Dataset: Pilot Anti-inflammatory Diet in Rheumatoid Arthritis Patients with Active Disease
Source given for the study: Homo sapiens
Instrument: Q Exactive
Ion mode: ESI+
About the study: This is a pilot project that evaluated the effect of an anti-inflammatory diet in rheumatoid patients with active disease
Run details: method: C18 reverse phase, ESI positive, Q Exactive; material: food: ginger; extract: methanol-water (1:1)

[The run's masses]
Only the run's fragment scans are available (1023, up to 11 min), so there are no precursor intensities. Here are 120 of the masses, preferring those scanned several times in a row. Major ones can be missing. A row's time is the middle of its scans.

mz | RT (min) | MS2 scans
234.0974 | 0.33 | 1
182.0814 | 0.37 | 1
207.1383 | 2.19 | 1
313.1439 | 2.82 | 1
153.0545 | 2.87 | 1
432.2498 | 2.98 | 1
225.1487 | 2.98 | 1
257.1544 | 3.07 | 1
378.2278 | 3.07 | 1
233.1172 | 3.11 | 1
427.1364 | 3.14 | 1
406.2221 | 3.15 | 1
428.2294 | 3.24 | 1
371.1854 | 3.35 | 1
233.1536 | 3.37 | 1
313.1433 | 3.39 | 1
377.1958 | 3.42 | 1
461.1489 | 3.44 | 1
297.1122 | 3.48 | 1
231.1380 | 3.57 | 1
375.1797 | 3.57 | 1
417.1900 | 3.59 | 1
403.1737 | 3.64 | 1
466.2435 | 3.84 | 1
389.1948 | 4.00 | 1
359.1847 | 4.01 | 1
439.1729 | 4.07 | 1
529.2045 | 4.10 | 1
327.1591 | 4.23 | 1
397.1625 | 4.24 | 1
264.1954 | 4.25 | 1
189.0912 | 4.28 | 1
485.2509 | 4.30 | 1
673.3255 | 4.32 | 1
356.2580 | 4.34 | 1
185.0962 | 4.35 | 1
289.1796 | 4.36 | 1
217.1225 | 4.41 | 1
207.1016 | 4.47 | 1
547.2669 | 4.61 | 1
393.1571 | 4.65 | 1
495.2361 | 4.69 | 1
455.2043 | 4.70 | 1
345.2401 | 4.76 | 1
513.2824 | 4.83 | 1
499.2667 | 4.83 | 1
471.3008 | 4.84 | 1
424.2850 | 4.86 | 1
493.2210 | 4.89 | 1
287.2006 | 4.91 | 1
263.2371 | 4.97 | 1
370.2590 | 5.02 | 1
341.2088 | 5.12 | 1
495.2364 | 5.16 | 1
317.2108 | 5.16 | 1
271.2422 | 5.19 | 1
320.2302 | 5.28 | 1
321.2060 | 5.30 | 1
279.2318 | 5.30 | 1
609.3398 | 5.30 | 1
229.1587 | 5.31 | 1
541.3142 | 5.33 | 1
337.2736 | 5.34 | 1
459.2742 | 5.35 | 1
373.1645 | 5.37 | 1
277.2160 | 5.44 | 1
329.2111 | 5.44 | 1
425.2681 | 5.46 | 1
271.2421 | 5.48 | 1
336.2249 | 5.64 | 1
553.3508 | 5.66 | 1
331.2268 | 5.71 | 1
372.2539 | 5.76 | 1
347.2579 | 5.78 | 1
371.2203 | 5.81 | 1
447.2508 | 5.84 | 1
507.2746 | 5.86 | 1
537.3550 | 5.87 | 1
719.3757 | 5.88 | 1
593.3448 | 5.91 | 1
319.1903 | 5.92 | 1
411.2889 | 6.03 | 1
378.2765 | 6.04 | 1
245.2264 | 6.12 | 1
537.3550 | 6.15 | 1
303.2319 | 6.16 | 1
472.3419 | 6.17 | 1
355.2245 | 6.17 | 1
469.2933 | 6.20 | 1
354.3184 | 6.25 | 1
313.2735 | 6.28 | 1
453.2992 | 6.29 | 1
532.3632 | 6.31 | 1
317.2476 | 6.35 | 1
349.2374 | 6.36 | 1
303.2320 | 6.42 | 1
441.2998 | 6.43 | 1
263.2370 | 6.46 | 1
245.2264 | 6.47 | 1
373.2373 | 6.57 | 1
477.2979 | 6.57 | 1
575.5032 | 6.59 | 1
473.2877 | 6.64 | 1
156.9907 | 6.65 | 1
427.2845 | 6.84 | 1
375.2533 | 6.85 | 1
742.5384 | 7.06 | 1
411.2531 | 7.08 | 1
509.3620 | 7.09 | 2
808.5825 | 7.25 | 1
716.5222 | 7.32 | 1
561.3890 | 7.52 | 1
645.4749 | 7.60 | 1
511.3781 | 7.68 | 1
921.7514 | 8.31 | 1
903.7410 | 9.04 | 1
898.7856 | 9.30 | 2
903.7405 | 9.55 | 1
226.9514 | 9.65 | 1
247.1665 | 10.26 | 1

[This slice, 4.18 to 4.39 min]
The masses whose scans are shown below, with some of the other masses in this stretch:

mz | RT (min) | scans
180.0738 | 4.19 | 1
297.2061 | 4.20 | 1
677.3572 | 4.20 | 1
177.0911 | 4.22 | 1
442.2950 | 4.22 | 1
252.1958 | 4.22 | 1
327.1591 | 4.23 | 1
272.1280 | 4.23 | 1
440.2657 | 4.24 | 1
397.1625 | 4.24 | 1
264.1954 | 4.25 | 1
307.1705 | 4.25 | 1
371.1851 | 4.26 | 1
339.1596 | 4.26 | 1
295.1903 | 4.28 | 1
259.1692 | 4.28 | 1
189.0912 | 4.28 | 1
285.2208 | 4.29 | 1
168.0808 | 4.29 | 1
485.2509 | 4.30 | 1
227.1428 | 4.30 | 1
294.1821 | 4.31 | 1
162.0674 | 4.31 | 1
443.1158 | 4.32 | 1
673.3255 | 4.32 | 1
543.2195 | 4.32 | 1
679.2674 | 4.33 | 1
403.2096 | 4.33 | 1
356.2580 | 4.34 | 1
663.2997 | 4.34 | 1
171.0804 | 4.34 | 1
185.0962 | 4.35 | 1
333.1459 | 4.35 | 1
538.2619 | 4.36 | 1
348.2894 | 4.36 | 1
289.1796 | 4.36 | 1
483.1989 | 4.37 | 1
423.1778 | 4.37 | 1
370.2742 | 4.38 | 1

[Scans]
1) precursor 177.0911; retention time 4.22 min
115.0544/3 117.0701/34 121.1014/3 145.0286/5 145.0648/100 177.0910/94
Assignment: Ion formula C11H13O2+; adduct and structure open.
Assigned peaks:
117.0701: C9H9+ (C2H4O2 lost)
145.0648: C10H9O+ (CH4O lost)
177.0910: precursor

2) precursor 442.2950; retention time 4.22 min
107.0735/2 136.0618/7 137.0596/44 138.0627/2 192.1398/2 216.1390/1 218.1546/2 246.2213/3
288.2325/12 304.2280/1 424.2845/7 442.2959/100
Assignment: Tentative composition C27H40NO4+.
Assigned peaks:
218.1546: C14H20NO+
246.2213: C17H28N+
288.2325: C19H30NO+
424.2845: C27H38NO3+ (H2O lost)
442.2959: precursor

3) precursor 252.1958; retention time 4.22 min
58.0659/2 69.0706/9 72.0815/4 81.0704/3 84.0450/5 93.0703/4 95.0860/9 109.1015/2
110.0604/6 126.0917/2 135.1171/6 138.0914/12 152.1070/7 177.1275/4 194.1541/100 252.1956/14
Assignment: Ion formula C15H26NO2+; adduct and structure open.
Assigned peaks:
69.0706: C5H9+
72.0815: C4H10N+
84.0450: C4H6NO+
93.0703: C7H9+
95.0860: C7H11+
110.0604: C6H8NO+
135.1171: C10H15+
138.0914: C8H12NO+
152.1070: C9H14NO+
194.1541: C12H20NO+ (C3H6O lost)
252.1956: precursor

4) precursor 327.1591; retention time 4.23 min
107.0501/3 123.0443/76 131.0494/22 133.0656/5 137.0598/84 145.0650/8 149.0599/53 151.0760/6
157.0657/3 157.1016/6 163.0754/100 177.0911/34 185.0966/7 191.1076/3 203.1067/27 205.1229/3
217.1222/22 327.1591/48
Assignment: Ion formula C20H23O4+; adduct and structure open.
Assigned peaks:
123.0443: C7H7O2+
131.0494: C9H7O+
133.0656: C9H9O+
145.0650: C10H9O+
149.0599: C9H9O2+
151.0760: C9H11O2+
157.1016: C12H13+
163.0754: C10H11O2+
177.0911: C11H13O2+
185.0966: C13H13O+
203.1067: C13H15O2+
217.1222: C14H17O2+
327.1591: precursor

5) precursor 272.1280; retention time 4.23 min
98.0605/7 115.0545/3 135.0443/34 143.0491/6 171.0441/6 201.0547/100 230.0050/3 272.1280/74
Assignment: Ion formula C16H18NO3+; adduct and structure open. Likely class: Benzodioxoles.
Assigned peaks:
98.0605: C5H8NO+
135.0443: C8H7O2+
143.0491: C10H7O+
171.0441: C11H7O2+
201.0547: C12H9O3+ (C4H9N lost)
272.1280: precursor

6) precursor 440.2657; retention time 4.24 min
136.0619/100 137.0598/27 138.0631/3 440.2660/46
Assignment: Likely formula C24H33N5O3 ([M+H]+, ion C24H34N5O3+). Likely class: Imidazopyrimidines.
Assigned peaks:
136.0619: C5H6N5+
440.2660: precursor
Chance of each structure for C24H33N5O3 [M+H]+:
CCCCCCCC(CC(=O)CCc1ccc(O)c(OC)c1)n1cnc2c(N)ncnc21, p=0.12
none of these, p=0.88

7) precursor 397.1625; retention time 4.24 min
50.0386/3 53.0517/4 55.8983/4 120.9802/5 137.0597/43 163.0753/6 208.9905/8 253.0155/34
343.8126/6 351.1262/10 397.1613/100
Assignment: Likely formula C21H26O6 ([M+Na]+, ion C21H26NaO6+).

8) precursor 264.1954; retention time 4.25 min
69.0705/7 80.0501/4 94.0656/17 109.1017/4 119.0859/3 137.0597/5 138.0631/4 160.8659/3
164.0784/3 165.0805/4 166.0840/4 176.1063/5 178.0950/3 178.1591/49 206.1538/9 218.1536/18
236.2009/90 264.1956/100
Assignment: Tentative composition C16H26NO2+.
Assigned peaks:
69.0705: C5H9+
80.0501: C5H6N+
94.0656: C6H8N+
109.1017: C8H13+
176.1063: C11H14NO+ (C5H12O lost)
178.1591: C12H20N+ (C4H6O2 lost)
206.1538: C13H20NO+ (C3H6O lost)
218.1536: C14H20NO+ (C2H6O lost)
236.2009: C15H26NO+ (CO lost)
264.1956: precursor

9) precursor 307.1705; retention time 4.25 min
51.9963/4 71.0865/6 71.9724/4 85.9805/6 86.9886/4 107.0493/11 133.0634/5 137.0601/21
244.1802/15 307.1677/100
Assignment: Small ions: 107.0493 C7H7O+. No confident formula. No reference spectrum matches.

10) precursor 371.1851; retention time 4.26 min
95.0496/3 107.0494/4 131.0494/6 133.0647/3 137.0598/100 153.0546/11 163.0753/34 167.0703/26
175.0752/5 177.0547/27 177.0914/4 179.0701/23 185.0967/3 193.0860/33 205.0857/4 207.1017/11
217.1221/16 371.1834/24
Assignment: Ion formula C22H27O5+; adduct and structure open.
Assigned peaks:
131.0494: C9H7O+
153.0546: C8H9O3+
163.0753: C10H11O2+
167.0703: C9H11O3+
175.0752: C11H11O2+
177.0547: C10H9O3+
177.0914: C11H13O2+
179.0701: C10H11O3+
193.0860: C11H13O3+
207.1017: C12H15O3+
217.1221: C14H17O2+
371.1834: precursor

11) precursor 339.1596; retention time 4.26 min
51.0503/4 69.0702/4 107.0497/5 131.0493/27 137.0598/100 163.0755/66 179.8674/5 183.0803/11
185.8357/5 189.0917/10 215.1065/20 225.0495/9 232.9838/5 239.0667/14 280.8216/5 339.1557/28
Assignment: Ion formula C21H23O4+; adduct and structure open.
Assigned peaks:
69.0702: C5H9+
107.0497: C7H7O+
131.0493: C9H7O+
163.0755: C10H11O2+
183.0803: C13H11O+
189.0917: C12H13O2+
215.1065: C14H15O2+
339.1557: precursor

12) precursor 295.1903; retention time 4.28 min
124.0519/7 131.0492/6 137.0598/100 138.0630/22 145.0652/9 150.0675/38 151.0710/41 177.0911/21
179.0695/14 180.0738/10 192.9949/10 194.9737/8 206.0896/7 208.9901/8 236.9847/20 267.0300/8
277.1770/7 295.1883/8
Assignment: Ion formula C17H27O4+; adduct and structure open.
Assigned peaks:
131.0492: C9H7O+
145.0652: C10H9O+
150.0675: C9H10O2+•
177.0911: C11H13O2+
295.1883: precursor
Chance of each structure for C17H26O4 [M+H]+:
6-Gingerol, CCCCCC(O)CC(=O)CCc1ccc(O)c(OC)c1, p=0.07
10-(4-hydroxy-3-methoxyphenyl)decanoic acid, COc1cc(CCCCCCCCCC(=O)O)ccc1O, p=0.05
2-[(4-hydroxy-3-methoxyphenyl)methyl]nonanoic acid, CCCCCCCC(Cc1ccc(O)c(OC)c1)C(=O)O, p=0.03
none of these, p=0.85

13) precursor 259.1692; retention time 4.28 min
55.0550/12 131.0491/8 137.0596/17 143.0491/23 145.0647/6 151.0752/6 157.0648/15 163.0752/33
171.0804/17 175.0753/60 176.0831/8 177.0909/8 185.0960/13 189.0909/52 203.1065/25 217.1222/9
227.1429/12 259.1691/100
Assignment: Ion formula C17H23O2+; adduct and structure open.
Assigned peaks:
55.0550: C4H7+
131.0491: C9H7O+
143.0491: C10H7O+
145.0647: C10H9O+
151.0752: C9H11O2+
157.0648: C11H9O+
163.0752: C10H11O2+ (C7H12 lost)
171.0804: C12H11O+ (C5H12O lost)
175.0753: C11H11O2+ (C6H12 lost)
176.0831: C11H12O2+•
177.0909: C11H13O2+ (C6H10 lost)
185.0960: C13H13O+ (C4H10O lost)
189.0909: C12H13O2+ (C5H10 lost)
203.1065: C13H15O2+ (C4H8 lost)
217.1222: C14H17O2+ (C3H6 lost)
227.1429: C16H19O+ (CH4O lost)
259.1691: precursor

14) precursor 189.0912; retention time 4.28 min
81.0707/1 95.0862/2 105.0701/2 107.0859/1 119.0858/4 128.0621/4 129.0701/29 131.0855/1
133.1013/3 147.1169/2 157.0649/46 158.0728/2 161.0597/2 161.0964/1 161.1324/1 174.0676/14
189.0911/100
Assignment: Ion formula C12H13O2+; adduct and structure open.
Assigned peaks:
119.0858: C9H11+ (C3H2O2 lost)
129.0701: C10H9+ (C2H4O2 lost)
133.1013: C10H13+ (C2O2 lost)
157.0649: C11H9O+ (CH4O lost)
174.0676: C11H10O2+•
189.0911: precursor

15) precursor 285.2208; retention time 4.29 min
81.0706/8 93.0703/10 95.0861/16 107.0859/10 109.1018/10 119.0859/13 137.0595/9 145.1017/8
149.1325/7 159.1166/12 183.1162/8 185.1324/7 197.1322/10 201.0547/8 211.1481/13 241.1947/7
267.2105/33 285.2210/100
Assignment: Ion formula C20H29O+; adduct and structure open.
Assigned peaks:
81.0706: C6H9+
93.0703: C7H9+
95.0861: C7H11+
107.0859: C8H11+
109.1018: C8H13+
119.0859: C9H11+
145.1017: C11H13+
149.1325: C11H17+
159.1166: C12H15+
183.1162: C14H15+
185.1324: C14H17+
197.1322: C15H17+ (C5H12O lost)
211.1481: C16H19+ (C4H10O lost)
241.1947: C18H25+ (C2H4O lost)
267.2105: C20H27+ (H2O lost)
285.2210: precursor

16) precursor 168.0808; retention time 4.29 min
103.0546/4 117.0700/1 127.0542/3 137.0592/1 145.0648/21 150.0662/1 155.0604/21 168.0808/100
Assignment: Small ions: 127.0542 C10H7+. No confident formula. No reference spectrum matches.

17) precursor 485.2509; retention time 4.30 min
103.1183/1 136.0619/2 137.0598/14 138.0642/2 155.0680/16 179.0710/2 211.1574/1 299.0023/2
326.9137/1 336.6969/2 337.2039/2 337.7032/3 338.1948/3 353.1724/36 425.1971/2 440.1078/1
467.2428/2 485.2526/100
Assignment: No confident formula. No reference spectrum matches.

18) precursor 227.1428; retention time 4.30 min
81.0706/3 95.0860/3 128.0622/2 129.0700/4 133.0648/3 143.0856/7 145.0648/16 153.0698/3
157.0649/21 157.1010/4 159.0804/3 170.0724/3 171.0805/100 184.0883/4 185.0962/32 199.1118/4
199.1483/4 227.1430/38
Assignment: Ion formula C16H19O+; adduct and structure open.
Assigned peaks:
129.0700: C10H9+ (C6H10O lost)
143.0856: C11H11+ (C5H8O lost)
145.0648: C10H9O+ (C6H10 lost)
157.0649: C11H9O+ (C5H10 lost)
171.0805: C12H11O+ (C4H8 lost)
185.0962: C13H13O+ (C3H6 lost)
227.1430: precursor

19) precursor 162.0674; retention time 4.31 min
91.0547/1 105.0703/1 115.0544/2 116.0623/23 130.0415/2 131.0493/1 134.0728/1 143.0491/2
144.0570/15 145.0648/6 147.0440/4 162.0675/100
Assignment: Losses from the precursor: H2O to 144.0570, CH2O2 to 116.0623. Small ions: 115.0544 C9H7+. No confident formula. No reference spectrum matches.

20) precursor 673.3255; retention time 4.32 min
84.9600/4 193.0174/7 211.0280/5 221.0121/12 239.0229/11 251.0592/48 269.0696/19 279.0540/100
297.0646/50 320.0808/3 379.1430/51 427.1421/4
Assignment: Formula candidates: C33H53O12S+ 0.64. If right, neutral C33H52O12S, [M+H]+. If C33H53O12S+: assigned product ions: 427.1421 C20H27O8S+, 379.1430 C16H27O8S+, 297.0646 C10H17O8S+, 279.0540 C10H15O7S+, 269.0696 C9H17O7S+, 251.0592 C9H15O6S+, 239.0229 C7H11O7S+, 221.0121 C7H9O6S+, 211.0280 C6H11O6S+, 193.0174 C6H9O5S+. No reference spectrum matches.

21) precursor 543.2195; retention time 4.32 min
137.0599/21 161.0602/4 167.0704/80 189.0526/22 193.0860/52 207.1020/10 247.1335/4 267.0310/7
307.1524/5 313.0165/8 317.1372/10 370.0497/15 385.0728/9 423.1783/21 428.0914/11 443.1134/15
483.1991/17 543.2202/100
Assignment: Tentative composition C27H36NaO10+.
Assigned peaks:
161.0602: C10H9O2+
167.0704: C9H11O3+
189.0526: C9H10NaO3+
193.0860: C11H13O3+
207.1020: C12H15O3+
247.1335: C15H19O3+
307.1524: C15H24NaO5+
313.0165: C10H10NaO10+
317.1372: C16H22NaO5+
423.1783: C23H28NaO6+
483.1991: C25H32NaO8+ (C2H4O2 lost)
543.2202: precursor

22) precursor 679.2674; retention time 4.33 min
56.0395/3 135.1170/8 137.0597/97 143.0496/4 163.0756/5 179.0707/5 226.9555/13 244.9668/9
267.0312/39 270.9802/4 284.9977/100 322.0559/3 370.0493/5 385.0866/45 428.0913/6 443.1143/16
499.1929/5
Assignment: Small ions: 135.1170 C10H15+. Formula candidates: C27H43N4O16+ 0.28. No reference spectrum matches.

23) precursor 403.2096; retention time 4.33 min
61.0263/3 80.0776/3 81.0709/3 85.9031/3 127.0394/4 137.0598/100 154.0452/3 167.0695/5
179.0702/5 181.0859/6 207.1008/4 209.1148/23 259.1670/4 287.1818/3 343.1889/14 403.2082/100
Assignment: Tentative composition C21H32NaO6+.
Assigned peaks:
127.0394: C6H7O3+
179.0702: C10H11O3+
181.0859: C10H13O3+
209.1148: C10H18NaO3+
343.1889: C19H28NaO4+ (C2H4O2 lost)
403.2082: precursor
Chance of each structure for C21H32O6 [M+Na]+:
Diacetoxy-6-gingerdiol, CCCCCC(CC(CCc1ccc(O)c(OC)c1)OC(C)=O)OC(C)=O, p=0.13
none of these, p=0.87

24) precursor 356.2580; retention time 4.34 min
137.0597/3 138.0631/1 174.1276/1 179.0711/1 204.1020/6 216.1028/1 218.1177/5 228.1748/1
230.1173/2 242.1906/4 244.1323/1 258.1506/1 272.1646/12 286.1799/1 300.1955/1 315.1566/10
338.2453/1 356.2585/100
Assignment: Likely formula C23H33NO2 ([M+H]+, ion C23H34NO2+).
Assigned peaks:
174.1276: C12H16N+
204.1020: C12H14NO2+
216.1028: C13H14NO2+
218.1177: C13H16NO2+
228.1748: C16H22N+
230.1173: C14H16NO2+
242.1906: C17H24N+
272.1646: C17H22NO2+ (C6H12 lost)
286.1799: C18H24NO2+ (C5H10 lost)
300.1955: C19H26NO2+ (C4H8 lost)
356.2585: precursor
Chance of each structure for C23H33NO2 [M+H]+:
COc1cc2cc(C(C)CCC=C(C)CCC=C(C)C)[nH]c2cc1OC, p=0.15
Cc1c(O)c(O)cc2c3c(n(C)c12)C(C)CCC1C(C)(C)CCCC31C, p=0.07
CCCCC1=C(NCC)C(=O)C2=C(CC(C)(CCC=C(C)C)C=C2)C1=O, p=0.05
none of these, p=0.73

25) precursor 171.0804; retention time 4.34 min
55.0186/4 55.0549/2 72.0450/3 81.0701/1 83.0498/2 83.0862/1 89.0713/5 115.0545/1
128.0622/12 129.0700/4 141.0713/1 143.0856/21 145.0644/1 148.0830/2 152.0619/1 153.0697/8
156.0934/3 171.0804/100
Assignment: Ion formula C12H11O+; adduct and structure open.
Assigned peaks:
55.0186: C3H3O+
55.0549: C4H7+
83.0498: C5H7O+ (C7H4 lost)
115.0545: C9H7+ (C3H4O lost)
128.0622: C10H8+•
129.0700: C10H9+ (C2H2O lost)
143.0856: C11H11+ (CO lost)
145.0644: C10H9O+ (C2H2 lost)
153.0697: C12H9+ (H2O lost)
171.0804: precursor

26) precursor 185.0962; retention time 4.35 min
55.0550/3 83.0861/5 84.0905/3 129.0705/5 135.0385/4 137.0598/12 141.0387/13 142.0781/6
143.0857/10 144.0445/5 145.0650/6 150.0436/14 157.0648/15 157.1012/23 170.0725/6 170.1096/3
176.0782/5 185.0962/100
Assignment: Ion formula C13H13O+; adduct and structure open.
Assigned peaks:
55.0550: C4H7+
129.0705: C10H9+ (C3H4O lost)
142.0781: C11H10+•
143.0857: C11H11+ (C2H2O lost)
145.0650: C10H9O+ (C3H4 lost)
157.0648: C11H9O+ (C2H4 lost)
157.1012: C12H13+ (CO lost)
170.0725: C12H10O+•
185.0962: precursor

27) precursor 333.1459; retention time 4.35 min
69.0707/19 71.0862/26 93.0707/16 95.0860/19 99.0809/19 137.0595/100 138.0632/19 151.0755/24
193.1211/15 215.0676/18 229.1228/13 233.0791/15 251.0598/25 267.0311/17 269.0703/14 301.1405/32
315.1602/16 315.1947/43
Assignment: Tentative composition C17H26KO4+. Another ion of the same compound would help confirm this.
Assigned peaks:
69.0707: C5H9+
71.0862: C5H11+
93.0707: C7H9+
95.0860: C7H11+
99.0809: C6H11O+
151.0755: C9H11O2+
215.0676: C8H16KO4+
229.1228: C15H17O2+

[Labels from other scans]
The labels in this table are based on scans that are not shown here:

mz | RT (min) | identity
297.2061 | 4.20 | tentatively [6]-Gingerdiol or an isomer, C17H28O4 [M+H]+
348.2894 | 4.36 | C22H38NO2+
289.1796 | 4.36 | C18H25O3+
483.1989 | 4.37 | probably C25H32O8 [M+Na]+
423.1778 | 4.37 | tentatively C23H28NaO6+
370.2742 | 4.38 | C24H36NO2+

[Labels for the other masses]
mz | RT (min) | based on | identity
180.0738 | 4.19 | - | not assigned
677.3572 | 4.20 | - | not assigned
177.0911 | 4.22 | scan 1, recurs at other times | C11H13O2+ (perhaps background, or a peak's tail)
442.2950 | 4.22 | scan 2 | tentatively C27H40NO4+
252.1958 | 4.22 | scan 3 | C15H26NO2+
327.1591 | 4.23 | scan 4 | C20H23O4+
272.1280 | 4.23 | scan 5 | C16H18NO3+
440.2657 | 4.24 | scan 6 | probably C24H33N5O3 [M+H]+
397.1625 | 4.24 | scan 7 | probably C21H26O6 [M+Na]+
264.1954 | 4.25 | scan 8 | tentatively C16H26NO2+
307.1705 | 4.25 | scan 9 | not assigned
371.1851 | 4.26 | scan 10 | C22H27O5+
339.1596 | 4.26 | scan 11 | C21H23O4+
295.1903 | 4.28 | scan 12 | C17H27O4+
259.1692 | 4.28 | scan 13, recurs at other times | C17H23O2+ (perhaps background, or a peak's tail)
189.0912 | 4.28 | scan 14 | C12H13O2+
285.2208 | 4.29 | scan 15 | C20H29O+
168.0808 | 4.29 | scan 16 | not assigned
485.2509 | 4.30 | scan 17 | not assigned
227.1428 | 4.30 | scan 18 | C16H19O+
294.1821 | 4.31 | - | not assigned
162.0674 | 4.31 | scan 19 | not assigned
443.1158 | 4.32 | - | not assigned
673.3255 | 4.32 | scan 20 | not assigned
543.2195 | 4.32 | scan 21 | tentatively C27H36NaO10+
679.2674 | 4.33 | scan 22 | not assigned
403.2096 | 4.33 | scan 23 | tentatively C21H32NaO6+
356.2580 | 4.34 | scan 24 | probably C23H33NO2 [M+H]+
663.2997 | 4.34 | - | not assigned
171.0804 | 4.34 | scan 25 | C12H11O+
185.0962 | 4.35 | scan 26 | C13H13O+
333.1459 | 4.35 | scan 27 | tentatively C17H26KO4+
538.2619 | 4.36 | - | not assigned